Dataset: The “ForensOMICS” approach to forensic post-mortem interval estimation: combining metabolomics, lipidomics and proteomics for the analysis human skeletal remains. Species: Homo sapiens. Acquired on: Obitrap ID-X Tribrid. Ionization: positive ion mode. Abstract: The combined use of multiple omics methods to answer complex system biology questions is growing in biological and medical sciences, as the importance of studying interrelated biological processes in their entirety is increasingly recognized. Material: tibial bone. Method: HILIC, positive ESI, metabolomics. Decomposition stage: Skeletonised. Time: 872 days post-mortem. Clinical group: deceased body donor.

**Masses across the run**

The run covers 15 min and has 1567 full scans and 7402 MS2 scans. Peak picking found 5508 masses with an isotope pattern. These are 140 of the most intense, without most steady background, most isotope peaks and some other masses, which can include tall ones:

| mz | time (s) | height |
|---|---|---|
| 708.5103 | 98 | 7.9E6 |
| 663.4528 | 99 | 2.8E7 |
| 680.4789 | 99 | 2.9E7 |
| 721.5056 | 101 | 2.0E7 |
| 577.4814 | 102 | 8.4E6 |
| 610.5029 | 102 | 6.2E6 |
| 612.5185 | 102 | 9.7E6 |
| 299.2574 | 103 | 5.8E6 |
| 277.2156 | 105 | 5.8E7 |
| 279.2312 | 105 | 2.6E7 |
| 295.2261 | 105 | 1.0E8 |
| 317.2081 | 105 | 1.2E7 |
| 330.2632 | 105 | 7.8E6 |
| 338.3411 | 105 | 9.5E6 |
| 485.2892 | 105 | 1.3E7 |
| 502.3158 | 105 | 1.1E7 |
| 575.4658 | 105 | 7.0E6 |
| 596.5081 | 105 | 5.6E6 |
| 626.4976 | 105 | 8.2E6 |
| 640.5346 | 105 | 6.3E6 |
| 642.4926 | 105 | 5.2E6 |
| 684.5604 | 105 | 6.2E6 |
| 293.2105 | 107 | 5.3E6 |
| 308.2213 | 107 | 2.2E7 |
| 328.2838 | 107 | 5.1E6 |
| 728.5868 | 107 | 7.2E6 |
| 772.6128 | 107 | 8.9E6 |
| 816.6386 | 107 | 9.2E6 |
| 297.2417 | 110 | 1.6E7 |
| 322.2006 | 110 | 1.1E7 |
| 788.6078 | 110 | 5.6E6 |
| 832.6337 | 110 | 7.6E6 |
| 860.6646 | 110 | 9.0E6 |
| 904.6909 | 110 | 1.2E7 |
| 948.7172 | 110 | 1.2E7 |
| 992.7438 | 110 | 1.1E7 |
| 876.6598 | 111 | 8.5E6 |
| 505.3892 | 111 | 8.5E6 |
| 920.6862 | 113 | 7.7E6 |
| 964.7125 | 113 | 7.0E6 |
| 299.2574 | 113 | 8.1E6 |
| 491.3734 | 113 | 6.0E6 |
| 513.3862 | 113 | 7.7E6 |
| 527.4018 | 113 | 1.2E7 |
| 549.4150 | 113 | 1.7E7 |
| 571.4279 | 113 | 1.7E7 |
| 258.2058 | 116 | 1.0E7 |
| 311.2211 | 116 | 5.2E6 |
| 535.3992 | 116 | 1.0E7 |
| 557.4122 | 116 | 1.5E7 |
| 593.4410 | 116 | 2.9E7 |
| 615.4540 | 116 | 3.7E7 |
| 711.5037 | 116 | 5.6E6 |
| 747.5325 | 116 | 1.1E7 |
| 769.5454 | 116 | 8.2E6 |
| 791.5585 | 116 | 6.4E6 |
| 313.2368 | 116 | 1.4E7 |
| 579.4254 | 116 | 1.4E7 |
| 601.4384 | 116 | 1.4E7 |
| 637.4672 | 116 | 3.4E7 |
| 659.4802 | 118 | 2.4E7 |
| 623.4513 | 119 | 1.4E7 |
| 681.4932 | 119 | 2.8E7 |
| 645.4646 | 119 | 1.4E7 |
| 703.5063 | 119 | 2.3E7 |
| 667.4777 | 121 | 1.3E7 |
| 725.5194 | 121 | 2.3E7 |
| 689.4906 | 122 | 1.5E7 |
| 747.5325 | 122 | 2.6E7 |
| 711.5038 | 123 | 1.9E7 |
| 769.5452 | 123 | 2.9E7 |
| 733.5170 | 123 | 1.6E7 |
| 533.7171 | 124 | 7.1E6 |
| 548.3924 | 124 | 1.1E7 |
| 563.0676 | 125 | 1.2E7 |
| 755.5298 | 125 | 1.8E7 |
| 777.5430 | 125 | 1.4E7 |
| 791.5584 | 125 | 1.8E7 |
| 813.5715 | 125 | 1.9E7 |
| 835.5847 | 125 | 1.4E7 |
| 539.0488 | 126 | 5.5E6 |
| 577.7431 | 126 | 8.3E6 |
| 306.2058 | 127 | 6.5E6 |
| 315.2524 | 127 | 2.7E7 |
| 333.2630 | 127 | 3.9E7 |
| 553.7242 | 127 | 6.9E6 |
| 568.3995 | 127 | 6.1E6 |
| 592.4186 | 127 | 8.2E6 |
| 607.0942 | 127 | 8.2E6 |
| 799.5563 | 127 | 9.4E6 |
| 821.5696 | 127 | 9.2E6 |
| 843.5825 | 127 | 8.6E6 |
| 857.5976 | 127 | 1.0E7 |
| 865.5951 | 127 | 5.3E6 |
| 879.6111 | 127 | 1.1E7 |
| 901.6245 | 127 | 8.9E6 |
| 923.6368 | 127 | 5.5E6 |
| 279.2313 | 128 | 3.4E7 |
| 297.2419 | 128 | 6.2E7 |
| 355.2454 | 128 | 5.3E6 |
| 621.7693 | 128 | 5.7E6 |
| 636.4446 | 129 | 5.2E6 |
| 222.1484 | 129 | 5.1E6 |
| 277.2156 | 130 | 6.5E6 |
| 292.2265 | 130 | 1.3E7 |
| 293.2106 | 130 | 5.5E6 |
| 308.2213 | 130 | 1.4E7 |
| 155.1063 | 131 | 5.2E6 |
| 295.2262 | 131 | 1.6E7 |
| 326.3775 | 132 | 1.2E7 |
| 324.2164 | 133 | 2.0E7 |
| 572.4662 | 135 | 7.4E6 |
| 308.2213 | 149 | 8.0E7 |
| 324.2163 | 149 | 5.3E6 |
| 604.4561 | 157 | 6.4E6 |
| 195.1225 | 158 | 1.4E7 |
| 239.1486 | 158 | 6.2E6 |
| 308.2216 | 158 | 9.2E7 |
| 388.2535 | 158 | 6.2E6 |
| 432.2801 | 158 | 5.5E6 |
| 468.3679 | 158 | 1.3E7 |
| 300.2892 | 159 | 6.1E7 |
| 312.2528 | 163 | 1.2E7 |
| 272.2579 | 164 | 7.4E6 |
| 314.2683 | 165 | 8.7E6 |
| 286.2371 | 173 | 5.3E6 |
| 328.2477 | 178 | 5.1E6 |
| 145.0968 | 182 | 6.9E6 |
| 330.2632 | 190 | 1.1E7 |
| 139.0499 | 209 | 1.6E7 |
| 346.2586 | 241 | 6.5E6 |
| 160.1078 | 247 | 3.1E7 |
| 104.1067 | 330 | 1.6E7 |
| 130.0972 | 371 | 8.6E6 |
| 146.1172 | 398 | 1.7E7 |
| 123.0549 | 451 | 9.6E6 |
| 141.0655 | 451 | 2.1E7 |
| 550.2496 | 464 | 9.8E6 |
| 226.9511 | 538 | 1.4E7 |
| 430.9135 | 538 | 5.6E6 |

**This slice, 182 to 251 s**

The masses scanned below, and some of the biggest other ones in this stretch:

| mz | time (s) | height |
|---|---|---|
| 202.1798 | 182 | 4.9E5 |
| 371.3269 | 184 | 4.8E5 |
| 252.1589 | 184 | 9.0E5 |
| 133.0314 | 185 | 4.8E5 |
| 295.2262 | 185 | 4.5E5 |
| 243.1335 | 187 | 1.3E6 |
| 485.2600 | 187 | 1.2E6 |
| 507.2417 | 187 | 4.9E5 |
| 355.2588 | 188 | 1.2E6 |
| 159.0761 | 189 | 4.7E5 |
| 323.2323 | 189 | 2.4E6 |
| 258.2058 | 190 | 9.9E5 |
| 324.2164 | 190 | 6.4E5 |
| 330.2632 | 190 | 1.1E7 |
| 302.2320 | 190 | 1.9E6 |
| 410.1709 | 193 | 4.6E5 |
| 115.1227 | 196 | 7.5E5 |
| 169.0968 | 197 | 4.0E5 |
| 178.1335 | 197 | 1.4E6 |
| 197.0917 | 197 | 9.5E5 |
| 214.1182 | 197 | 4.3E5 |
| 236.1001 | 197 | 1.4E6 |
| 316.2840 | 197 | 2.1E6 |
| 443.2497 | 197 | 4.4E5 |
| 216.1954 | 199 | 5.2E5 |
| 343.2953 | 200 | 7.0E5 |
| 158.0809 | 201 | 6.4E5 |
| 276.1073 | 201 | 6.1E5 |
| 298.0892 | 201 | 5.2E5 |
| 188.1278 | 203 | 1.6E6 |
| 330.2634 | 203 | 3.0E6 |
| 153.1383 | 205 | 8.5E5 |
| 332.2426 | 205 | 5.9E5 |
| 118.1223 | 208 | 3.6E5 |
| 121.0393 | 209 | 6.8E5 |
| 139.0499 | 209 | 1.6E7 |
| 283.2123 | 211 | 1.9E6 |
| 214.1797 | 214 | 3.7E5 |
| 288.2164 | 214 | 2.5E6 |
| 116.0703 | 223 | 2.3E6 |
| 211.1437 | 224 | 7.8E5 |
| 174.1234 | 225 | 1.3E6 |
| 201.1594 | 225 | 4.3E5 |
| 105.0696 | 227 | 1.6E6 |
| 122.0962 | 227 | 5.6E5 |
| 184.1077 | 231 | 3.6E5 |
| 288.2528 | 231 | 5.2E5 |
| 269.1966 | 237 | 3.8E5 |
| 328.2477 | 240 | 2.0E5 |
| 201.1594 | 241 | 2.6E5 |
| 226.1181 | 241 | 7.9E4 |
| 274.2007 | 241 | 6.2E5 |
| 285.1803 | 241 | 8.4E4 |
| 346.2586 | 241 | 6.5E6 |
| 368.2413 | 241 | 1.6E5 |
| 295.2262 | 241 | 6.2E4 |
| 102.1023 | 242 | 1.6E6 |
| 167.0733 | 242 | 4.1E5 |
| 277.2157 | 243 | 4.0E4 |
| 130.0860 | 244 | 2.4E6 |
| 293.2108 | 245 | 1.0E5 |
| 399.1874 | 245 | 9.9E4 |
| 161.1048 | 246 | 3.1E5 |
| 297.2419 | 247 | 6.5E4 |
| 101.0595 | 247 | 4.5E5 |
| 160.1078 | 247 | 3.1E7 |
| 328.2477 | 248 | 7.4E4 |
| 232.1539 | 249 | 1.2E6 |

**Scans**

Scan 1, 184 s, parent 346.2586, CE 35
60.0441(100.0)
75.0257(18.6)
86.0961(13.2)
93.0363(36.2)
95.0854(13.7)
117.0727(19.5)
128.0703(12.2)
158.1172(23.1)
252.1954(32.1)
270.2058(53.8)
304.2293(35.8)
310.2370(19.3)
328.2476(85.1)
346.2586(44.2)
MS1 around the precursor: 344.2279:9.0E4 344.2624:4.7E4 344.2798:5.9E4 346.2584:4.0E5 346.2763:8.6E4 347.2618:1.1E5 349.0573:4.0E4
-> C18H36NO5+; most likely C18H35NO5 as [M+H]+. No structure assigned.
Peaks: 60.0441 = C2H6NO+; 86.0961 = C5H12N+; 95.0854 = C7H11+; 128.0703 = C6H10NO2+; 158.1172 = C8H16NO2+; 252.1954 = C15H26NO2+; 270.2058 = C15H28NO3+; 310.2370 = C18H32NO3+; 328.2476 = C18H34NO4+; 346.2586 = precursor

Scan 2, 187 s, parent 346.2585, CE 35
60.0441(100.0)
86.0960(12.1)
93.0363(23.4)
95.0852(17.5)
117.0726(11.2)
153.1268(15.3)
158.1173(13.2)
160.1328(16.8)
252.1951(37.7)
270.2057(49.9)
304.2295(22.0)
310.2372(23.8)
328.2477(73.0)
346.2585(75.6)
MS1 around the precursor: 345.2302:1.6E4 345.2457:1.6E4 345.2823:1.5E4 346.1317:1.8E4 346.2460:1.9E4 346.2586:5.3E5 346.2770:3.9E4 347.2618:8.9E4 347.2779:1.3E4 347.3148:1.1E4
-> C18H36NO5+; most likely C18H35NO5 as [M+H]+. No structure assigned.
Peaks: 60.0441 = C2H6NO+; 86.0960 = C5H12N+; 95.0852 = C7H11+; 153.1268 = C10H17O+; 158.1173 = C8H16NO2+; 160.1328 = C8H18NO2+; 252.1951 = C15H26NO2+; 270.2057 = C15H28NO3+; 310.2372 = C18H32NO3+; 328.2477 = C18H34NO4+; 346.2585 = precursor

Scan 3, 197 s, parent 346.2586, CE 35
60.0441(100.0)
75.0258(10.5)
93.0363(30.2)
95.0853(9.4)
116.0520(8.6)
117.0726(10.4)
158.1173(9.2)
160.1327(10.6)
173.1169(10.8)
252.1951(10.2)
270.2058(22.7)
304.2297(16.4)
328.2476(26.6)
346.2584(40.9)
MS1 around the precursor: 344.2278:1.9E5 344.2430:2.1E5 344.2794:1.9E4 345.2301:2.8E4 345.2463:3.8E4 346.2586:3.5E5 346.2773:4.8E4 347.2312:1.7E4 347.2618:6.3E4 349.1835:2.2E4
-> C18H36NO5+; most likely C18H35NO5 as [M+H]+. No structure assigned.
Peaks: 60.0441 = C2H6NO+; 95.0853 = C7H11+; 158.1173 = C8H16NO2+; 160.1327 = C8H18NO2+; 173.1169 = C9H17O3+; 252.1951 = C15H26NO2+; 270.2058 = C15H28NO3+; 328.2476 = C18H34NO4+; 346.2584 = precursor

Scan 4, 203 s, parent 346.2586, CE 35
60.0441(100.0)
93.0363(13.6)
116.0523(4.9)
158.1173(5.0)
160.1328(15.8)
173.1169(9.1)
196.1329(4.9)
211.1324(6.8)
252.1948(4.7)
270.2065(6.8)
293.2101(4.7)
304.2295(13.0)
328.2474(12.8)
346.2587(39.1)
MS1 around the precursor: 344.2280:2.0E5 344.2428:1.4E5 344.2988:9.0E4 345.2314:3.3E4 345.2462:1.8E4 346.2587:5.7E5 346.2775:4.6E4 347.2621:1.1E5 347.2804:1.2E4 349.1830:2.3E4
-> Ion formula probably C18H36NO5+. A better scan would help confirm this.
Peaks: 60.0441 = C2H6NO+; 158.1173 = C8H16NO2+; 160.1328 = C8H18NO2+; 173.1169 = C9H17O3+; 252.1948 = C15H26NO2+; 293.2101 = C18H29O3+; 328.2474 = C18H34NO4+; 346.2587 = precursor

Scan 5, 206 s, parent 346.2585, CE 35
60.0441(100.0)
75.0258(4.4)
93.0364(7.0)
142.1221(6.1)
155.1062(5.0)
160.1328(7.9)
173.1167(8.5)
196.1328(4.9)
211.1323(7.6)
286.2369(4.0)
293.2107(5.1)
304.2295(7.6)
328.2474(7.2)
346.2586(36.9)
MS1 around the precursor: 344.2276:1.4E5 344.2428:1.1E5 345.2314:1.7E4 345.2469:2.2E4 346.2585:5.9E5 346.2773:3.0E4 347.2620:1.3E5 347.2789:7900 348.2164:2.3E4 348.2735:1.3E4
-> Ion formula probably C18H36NO5+. A better scan would help confirm this.
Peaks: 60.0441 = C2H6NO+; 142.1221 = C8H16NO+; 155.1062 = C9H15O2+; 160.1328 = C8H18NO2+; 173.1167 = C9H17O3+; 293.2107 = C18H29O3+; 328.2474 = C18H34NO4+; 346.2586 = precursor

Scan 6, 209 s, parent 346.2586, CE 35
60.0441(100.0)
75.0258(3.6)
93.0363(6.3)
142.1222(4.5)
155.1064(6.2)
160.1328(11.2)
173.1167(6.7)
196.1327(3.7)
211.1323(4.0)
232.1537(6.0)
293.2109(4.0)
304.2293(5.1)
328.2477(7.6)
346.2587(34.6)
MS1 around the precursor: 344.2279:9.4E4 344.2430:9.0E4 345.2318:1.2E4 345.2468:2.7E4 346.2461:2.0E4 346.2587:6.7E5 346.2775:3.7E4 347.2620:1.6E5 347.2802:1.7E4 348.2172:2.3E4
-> Ion formula probably C18H36NO5+. A better scan would help confirm this.
Peaks: 60.0441 = C2H6NO+; 142.1222 = C8H16NO+; 155.1064 = C9H15O2+; 160.1328 = C8H18NO2+; 173.1167 = C9H17O3+; 232.1537 = C11H22NO4+; 293.2109 = C18H29O3+; 328.2477 = C18H34NO4+; 346.2587 = precursor

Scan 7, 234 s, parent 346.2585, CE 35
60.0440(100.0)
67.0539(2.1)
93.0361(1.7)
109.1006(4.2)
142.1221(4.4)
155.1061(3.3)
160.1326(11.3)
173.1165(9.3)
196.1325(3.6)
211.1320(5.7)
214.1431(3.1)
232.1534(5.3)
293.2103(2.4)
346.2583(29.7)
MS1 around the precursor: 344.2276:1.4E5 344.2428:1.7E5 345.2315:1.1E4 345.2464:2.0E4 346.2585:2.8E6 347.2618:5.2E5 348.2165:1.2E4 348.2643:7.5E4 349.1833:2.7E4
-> Formula only (level 4): C18H35NO5, [M+H]+.
Peaks: 60.0440 = C2H6NO+; 109.1006 = C8H13+; 142.1221 = C8H16NO+; 160.1326 = C8H18NO2+; 173.1165 = C9H17O3+; 232.1534 = C11H22NO4+; 346.2583 = precursor

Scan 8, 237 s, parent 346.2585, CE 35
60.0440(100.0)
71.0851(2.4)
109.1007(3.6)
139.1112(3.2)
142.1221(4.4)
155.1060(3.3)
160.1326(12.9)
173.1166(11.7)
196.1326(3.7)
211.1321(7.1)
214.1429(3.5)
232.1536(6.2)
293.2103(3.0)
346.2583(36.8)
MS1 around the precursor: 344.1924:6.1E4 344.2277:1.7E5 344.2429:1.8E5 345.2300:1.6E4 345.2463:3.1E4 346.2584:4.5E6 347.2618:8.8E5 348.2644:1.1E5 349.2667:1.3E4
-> Level 4: C18H35NO5 | [M+H]+.
Peaks: 60.0440 = C2H6NO+; 142.1221 = C8H16NO+; 160.1326 = C8H18NO2+; 173.1166 = C9H17O3+; 232.1536 = C11H22NO4+; 346.2583 = precursor

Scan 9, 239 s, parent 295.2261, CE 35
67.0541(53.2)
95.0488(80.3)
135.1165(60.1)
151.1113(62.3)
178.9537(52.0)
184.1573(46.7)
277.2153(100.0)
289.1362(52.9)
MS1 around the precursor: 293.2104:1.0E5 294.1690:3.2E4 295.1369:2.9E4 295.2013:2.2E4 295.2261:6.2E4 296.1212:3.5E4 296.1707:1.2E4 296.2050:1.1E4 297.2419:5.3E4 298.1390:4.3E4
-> Ion formula C18H31O3+; adduct and structure open.
Peaks: 67.0541 = C5H7+; 95.0488 = C6H7O+; 135.1165 = C10H15+; 151.1113 = C10H15O+; 277.2153 = C18H29O2+

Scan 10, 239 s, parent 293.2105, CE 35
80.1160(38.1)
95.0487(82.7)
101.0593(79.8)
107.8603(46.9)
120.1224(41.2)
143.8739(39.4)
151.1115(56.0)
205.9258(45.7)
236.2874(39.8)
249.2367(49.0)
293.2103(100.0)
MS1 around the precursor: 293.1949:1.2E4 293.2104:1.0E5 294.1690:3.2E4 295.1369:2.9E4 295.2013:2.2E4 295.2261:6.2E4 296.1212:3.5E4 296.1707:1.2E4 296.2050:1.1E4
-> Ion formula probably C18H29O3+.

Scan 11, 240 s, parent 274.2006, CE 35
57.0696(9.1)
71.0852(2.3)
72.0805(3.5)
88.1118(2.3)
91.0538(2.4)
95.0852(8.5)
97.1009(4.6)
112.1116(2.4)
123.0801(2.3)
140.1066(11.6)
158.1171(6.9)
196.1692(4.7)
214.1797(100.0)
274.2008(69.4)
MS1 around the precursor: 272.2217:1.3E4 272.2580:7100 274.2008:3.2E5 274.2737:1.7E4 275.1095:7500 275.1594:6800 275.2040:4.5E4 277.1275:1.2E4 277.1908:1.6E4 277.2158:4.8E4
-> C14H28NO4+; most likely C14H27NO4 as [M+H]+. No structure assigned.
Peaks: 57.0696 = C4H9+; 95.0852 = C7H11+; 97.1009 = C7H13+; 140.1066 = C8H14NO+; 158.1171 = C8H16NO2+; 196.1692 = C12H22NO+; 214.1797 = C12H24NO2+; 274.2008 = precursor

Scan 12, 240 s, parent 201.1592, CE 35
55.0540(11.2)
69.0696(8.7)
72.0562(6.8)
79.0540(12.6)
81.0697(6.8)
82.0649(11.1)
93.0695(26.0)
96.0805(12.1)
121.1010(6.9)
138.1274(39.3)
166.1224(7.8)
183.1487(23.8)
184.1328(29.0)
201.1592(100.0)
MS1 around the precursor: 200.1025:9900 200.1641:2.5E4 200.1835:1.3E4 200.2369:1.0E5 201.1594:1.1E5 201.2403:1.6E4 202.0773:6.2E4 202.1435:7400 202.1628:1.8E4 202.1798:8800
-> Ion formula C10H21N2O2+; adduct and structure open.
Peaks: 55.0540 = C4H7+; 69.0696 = C5H9+; 79.0540 = C6H7+; 81.0697 = C6H9+; 82.0649 = C5H8N+; 93.0695 = C7H9+; 96.0805 = C6H10N+; 121.1010 = C9H13+; 138.1274 = C9H16N+; 166.1224 = C10H16NO+; 183.1487 = C10H19N2O+; 184.1328 = C10H18NO2+; 201.1592 = precursor

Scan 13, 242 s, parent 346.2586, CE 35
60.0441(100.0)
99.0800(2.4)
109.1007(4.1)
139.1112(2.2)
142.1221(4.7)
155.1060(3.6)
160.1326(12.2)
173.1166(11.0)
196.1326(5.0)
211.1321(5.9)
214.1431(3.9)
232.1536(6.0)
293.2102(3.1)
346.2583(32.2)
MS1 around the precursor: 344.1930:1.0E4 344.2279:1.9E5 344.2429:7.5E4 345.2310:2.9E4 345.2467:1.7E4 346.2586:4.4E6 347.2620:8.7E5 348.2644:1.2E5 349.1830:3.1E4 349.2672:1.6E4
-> Formula only (level 4): C18H35NO5, [M+H]+.
Peaks: 60.0441 = C2H6NO+; 109.1007 = C8H13+; 142.1221 = C8H16NO+; 160.1326 = C8H18NO2+; 173.1166 = C9H17O3+; 232.1536 = C11H22NO4+; 346.2583 = precursor

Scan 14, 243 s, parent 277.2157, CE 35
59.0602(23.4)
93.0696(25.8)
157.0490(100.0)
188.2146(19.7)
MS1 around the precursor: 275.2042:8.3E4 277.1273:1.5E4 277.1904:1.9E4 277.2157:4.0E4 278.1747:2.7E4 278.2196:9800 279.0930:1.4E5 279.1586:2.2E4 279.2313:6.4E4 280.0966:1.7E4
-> Ion formula probably C18H29O2+. Much of the strong signal is not assigned to this ion.

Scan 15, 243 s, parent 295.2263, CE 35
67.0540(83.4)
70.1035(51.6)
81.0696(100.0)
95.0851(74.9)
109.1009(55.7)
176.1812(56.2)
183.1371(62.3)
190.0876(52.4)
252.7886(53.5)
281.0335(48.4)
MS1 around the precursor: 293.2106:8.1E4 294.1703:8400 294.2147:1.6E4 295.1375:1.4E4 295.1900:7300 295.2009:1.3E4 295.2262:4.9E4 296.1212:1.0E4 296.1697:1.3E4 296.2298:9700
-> C18H31O3+; most likely C18H30O3 as [M+H]+. No structure assigned.
Peaks: 67.0540 = C5H7+; 81.0696 = C6H9+; 95.0851 = C7H11+; 109.1009 = C8H13+; 183.1371 = C11H19O2+

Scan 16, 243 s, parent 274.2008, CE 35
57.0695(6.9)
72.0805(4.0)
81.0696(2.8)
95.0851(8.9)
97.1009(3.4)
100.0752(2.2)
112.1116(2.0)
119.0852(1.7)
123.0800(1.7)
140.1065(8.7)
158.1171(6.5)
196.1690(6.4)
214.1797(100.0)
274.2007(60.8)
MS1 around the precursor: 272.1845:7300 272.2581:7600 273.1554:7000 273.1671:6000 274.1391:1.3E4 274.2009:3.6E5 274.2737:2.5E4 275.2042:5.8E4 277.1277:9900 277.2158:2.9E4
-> C14H28NO4+; most likely C14H27NO4 as [M+H]+. No structure assigned.
Peaks: 57.0695 = C4H9+; 95.0851 = C7H11+; 140.1065 = C8H14NO+; 158.1171 = C8H16NO2+; 196.1690 = C12H22NO+; 214.1797 = C12H24NO2+; 274.2007 = precursor

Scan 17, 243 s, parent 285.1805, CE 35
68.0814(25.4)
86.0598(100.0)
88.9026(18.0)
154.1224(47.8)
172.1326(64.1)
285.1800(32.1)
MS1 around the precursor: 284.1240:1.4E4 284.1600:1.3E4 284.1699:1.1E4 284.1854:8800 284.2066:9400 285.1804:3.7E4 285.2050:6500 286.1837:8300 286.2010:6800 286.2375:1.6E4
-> Ion formula probably C14H25N2O4+. Class: Carboxylic acids and derivatives.
Peaks: 86.0598 = C4H8NO+; 154.1224 = C9H16NO+; 172.1326 = C9H18NO2+; 285.1800 = precursor

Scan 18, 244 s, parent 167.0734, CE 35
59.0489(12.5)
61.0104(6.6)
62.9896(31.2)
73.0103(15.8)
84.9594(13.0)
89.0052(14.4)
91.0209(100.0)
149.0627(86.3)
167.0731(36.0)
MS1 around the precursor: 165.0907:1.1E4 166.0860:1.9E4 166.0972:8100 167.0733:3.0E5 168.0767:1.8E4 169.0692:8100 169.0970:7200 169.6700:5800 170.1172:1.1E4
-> C6H15O3S+; most likely C6H14O3S as [M+H]+. No structure assigned.
Possible structures for C6H14O3S [M+H]+ (probability): 3-(3-hydroxypropylsulfinyl)propan-1-ol, O=S(CCCO)CCCO (in silico) 9%; 1-(2-hydroxypropylsulfinyl)propan-2-ol, CC(O)CS(=O)CC(C)O 5%; 3-(3-hydroxypropylsulfanyl)propane-1,2-diol, OCCCSCC(O)CO (in silico) 3%; not listed 83%
Peaks: 59.0489 = C3H7O+; 61.0104 = C2H5S+; 62.9896 = CH3OS+; 73.0103 = C3H5S+; 89.0052 = C3H5OS+; 91.0209 = C3H7OS+; 149.0627 = C6H13O2S+; 167.0731 = precursor

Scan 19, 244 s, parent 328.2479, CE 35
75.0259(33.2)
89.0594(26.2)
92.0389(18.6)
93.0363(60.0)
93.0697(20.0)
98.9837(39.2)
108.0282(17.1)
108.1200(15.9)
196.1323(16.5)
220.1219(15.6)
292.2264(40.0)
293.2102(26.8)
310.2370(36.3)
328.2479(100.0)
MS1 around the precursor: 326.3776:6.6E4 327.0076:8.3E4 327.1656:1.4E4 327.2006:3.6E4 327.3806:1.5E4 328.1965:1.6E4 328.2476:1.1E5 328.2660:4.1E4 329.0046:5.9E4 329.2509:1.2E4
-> Ion formula probably C18H34NO4+. This ion alone may not settle the call.

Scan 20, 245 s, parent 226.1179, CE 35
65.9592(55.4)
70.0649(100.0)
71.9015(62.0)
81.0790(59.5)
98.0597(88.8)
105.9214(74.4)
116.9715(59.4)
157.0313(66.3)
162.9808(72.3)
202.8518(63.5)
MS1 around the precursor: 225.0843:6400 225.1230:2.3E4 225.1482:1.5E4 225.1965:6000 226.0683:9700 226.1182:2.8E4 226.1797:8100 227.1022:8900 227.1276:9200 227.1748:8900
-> Ion formula C10H16N3O3+; adduct and structure open. A better scan would help confirm this. Much of the strong signal is not assigned to this ion.

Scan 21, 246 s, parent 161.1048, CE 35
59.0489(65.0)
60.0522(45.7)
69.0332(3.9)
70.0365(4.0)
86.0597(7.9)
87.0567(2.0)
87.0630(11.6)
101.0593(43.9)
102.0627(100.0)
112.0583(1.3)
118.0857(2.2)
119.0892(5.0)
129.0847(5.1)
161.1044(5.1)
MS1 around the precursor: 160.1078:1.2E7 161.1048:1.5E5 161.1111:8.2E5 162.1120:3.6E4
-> No confident formula. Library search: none. The spectrum may be mixed.

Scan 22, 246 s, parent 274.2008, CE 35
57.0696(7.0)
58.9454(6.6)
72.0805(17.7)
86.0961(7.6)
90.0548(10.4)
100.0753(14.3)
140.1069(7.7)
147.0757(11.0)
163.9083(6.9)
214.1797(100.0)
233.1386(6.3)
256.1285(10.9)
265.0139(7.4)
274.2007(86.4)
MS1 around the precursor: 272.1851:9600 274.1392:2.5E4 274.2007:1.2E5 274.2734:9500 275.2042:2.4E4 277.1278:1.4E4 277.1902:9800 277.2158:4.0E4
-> Ion formula probably C14H28NO4+.
Possible structures for C14H27NO4 [M+H]+ (probability): 3-[2-carboxyethyl(octyl)amino]propanoic acid, CCCCCCCCN(CCC(=O)O)CCC(=O)O 34%; 3-(2-carboxyethylamino)-5-ethylnonanoic acid, CCCCC(CC)CC(CC(=O)O)NCCC(=O)O 4%; not listed 62%
Peaks: 57.0696 = C4H9+; 72.0805 = C4H10N+; 86.0961 = C5H12N+; 90.0548 = C3H8NO2+; 100.0753 = C5H10NO+; 140.1069 = C8H14NO+; 214.1797 = C12H24NO2+; 274.2007 = precursor

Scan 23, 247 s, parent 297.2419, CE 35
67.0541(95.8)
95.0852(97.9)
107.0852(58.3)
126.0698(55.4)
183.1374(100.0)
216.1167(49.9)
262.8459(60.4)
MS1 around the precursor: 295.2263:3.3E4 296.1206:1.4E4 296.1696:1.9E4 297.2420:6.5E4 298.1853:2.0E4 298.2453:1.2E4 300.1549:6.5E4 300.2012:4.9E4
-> Tentatively the lipid FA 18:2;O (C18H32O3, [M+H]+).
Peaks: 67.0541 = C5H7+; 95.0852 = C7H11+; 107.0852 = C8H11+; 183.1374 = C11H19O2+

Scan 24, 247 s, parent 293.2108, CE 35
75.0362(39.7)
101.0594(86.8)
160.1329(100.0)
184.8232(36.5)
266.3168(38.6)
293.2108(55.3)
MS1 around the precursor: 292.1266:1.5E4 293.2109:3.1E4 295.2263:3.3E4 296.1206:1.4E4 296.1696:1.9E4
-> Ion formula probably C18H29O3+. A better scan would help confirm this. Much of the strong signal is not assigned to this ion.

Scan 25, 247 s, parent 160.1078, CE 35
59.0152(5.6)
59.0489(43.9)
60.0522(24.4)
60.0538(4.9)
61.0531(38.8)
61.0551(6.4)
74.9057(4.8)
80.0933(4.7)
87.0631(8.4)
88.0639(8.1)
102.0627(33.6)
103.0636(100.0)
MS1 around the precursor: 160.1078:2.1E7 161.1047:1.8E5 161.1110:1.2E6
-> C6H14N3O2+; most likely C6H13N3O2 as [M+H]+. No structure assigned.

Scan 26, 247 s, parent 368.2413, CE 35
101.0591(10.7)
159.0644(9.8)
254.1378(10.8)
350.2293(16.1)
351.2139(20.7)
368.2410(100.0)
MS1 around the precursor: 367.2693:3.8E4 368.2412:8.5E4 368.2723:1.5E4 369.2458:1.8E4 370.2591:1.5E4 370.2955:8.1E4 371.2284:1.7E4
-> This mass peaks at the same time as that of scan 1, and the two masses fit one molecule, C18H35NO5, as [M+H]+ there and [M+Na]+ here. Without that clue: Ion formula probably C20H34NO5+. A better scan would help confirm this.

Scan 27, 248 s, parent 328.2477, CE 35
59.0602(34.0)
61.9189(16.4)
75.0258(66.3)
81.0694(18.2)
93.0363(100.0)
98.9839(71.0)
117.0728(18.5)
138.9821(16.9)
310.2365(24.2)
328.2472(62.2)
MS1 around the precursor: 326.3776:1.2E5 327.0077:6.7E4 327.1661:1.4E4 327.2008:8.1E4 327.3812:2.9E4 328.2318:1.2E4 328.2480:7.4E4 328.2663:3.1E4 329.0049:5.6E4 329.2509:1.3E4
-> Mass differences fit H2O to 310.2365. No confident formula. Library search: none.

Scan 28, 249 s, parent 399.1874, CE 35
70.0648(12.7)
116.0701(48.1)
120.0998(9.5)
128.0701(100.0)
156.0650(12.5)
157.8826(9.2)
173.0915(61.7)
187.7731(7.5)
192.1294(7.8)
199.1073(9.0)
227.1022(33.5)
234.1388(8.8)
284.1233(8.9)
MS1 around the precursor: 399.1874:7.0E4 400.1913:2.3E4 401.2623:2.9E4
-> C17H27N4O7+; most likely C17H26N4O7 as [M+H]+. No structure assigned.
Peaks: 70.0648 = C4H8N+; 116.0701 = C5H10NO2+; 128.0701 = C6H10NO2+; 156.0650 = C7H10NO3+; 173.0915 = C7H13N2O3+; 199.1073 = C9H15N2O3+; 227.1022 = C10H15N2O4+; 284.1233 = C12H18N3O5+

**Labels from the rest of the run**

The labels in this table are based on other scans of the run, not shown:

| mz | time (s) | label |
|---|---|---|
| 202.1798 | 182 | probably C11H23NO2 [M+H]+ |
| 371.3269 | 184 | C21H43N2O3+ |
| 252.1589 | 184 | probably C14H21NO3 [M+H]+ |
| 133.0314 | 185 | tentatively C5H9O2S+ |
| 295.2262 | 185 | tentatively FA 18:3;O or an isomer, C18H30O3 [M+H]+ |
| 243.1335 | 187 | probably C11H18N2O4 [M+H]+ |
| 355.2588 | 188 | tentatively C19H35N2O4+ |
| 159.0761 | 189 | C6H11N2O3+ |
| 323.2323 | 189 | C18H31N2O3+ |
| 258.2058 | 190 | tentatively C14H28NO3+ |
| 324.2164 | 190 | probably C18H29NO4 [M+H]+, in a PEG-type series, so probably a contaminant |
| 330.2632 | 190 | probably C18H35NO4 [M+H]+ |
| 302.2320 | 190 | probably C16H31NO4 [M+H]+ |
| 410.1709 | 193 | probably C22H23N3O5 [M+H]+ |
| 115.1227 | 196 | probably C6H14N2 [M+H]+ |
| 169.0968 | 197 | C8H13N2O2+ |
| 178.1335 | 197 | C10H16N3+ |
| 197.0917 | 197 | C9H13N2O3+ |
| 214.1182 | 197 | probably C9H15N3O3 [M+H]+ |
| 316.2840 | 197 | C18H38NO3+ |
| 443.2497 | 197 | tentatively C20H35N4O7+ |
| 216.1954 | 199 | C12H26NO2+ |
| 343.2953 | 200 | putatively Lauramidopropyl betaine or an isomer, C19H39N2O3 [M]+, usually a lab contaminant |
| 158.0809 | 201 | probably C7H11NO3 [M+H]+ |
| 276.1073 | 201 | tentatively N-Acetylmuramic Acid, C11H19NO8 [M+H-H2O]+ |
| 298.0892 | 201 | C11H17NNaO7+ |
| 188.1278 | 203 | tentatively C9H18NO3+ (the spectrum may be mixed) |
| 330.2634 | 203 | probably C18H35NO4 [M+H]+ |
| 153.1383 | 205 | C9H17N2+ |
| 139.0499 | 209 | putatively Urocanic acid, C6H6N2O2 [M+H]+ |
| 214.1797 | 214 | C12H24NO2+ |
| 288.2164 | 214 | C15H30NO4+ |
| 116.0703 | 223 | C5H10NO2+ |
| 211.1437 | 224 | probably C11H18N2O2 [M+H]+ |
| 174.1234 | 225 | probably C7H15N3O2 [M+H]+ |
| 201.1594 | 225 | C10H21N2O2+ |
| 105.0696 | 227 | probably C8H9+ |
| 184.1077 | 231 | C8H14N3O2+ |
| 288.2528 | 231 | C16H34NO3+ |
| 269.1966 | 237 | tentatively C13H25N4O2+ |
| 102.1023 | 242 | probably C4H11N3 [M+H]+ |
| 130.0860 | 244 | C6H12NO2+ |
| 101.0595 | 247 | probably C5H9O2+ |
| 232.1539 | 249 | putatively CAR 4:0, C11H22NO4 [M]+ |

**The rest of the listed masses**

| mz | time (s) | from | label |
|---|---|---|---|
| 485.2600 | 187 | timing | probably [2M+H]+ of the molecule that gives 243.1335 (C11H18N2O4) |
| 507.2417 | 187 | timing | probably [2M+Na]+ of the molecule that gives 243.1335 (C11H18N2O4) |
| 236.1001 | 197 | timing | probably [M+Na]+ of the molecule that gives 214.1182 (C9H15N3O3) |
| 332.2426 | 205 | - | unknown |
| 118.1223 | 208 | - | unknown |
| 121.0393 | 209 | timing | probably [M+H-H2O]+ of the molecule that gives 139.0499 (putatively Urocanic acid) |
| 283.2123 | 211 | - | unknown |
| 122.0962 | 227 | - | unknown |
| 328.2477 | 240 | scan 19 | tentatively C18H34NO4+ |
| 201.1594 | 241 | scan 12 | C10H21N2O2+ |
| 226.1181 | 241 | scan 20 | probably C10H16N3O3+ (the spectrum may be mixed) |
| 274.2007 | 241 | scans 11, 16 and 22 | probably C14H27NO4 [M+H]+ |
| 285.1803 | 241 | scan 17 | tentatively C14H25N2O4+ |
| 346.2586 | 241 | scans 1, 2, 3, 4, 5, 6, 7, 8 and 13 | probably C18H35NO5 [M+H]+ |
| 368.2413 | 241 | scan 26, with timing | tentatively C20H34NO5+, though it may just be [M+Na]+ of the molecule that gives 346.2586 (C18H35NO5) |
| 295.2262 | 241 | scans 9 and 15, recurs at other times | probably C18H30O3 [M+H]+ (perhaps background, or a peak's tail) |
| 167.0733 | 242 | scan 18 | probably C6H14O3S [M+H]+ |
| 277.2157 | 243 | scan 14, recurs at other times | tentatively C18H29O2+ (the spectrum may be mixed) (perhaps background, or a peak's tail) |
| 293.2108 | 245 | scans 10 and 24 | tentatively C18H29O3+ |
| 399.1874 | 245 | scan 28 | probably C17H26N4O7 [M+H]+ |
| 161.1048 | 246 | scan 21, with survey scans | probably an isotope peak of 160.1078 |
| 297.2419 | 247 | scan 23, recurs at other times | tentatively FA 18:2;O, C18H32O3 [M+H]+ (perhaps background, or a peak's tail) |
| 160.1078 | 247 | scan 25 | probably C6H13N3O2 [M+H]+ |
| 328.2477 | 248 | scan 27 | unknown |

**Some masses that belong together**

- At 187 s, 3 masses probably come from one molecule, C11H18N2O4: 243.1335 [M+H]+, 485.2600 [2M+H]+ and 507.2417 [2M+Na]+.
- At 197 s, 2 masses probably come from one molecule, C9H15N3O3: 214.1182 [M+H]+ and 236.1001 [M+Na]+.
- At 209 s, 2 masses probably come from one molecule, putatively Urocanic acid (C6H6N2O2): 139.0499 [M+H]+ and 121.0393 [M+H-H2O]+.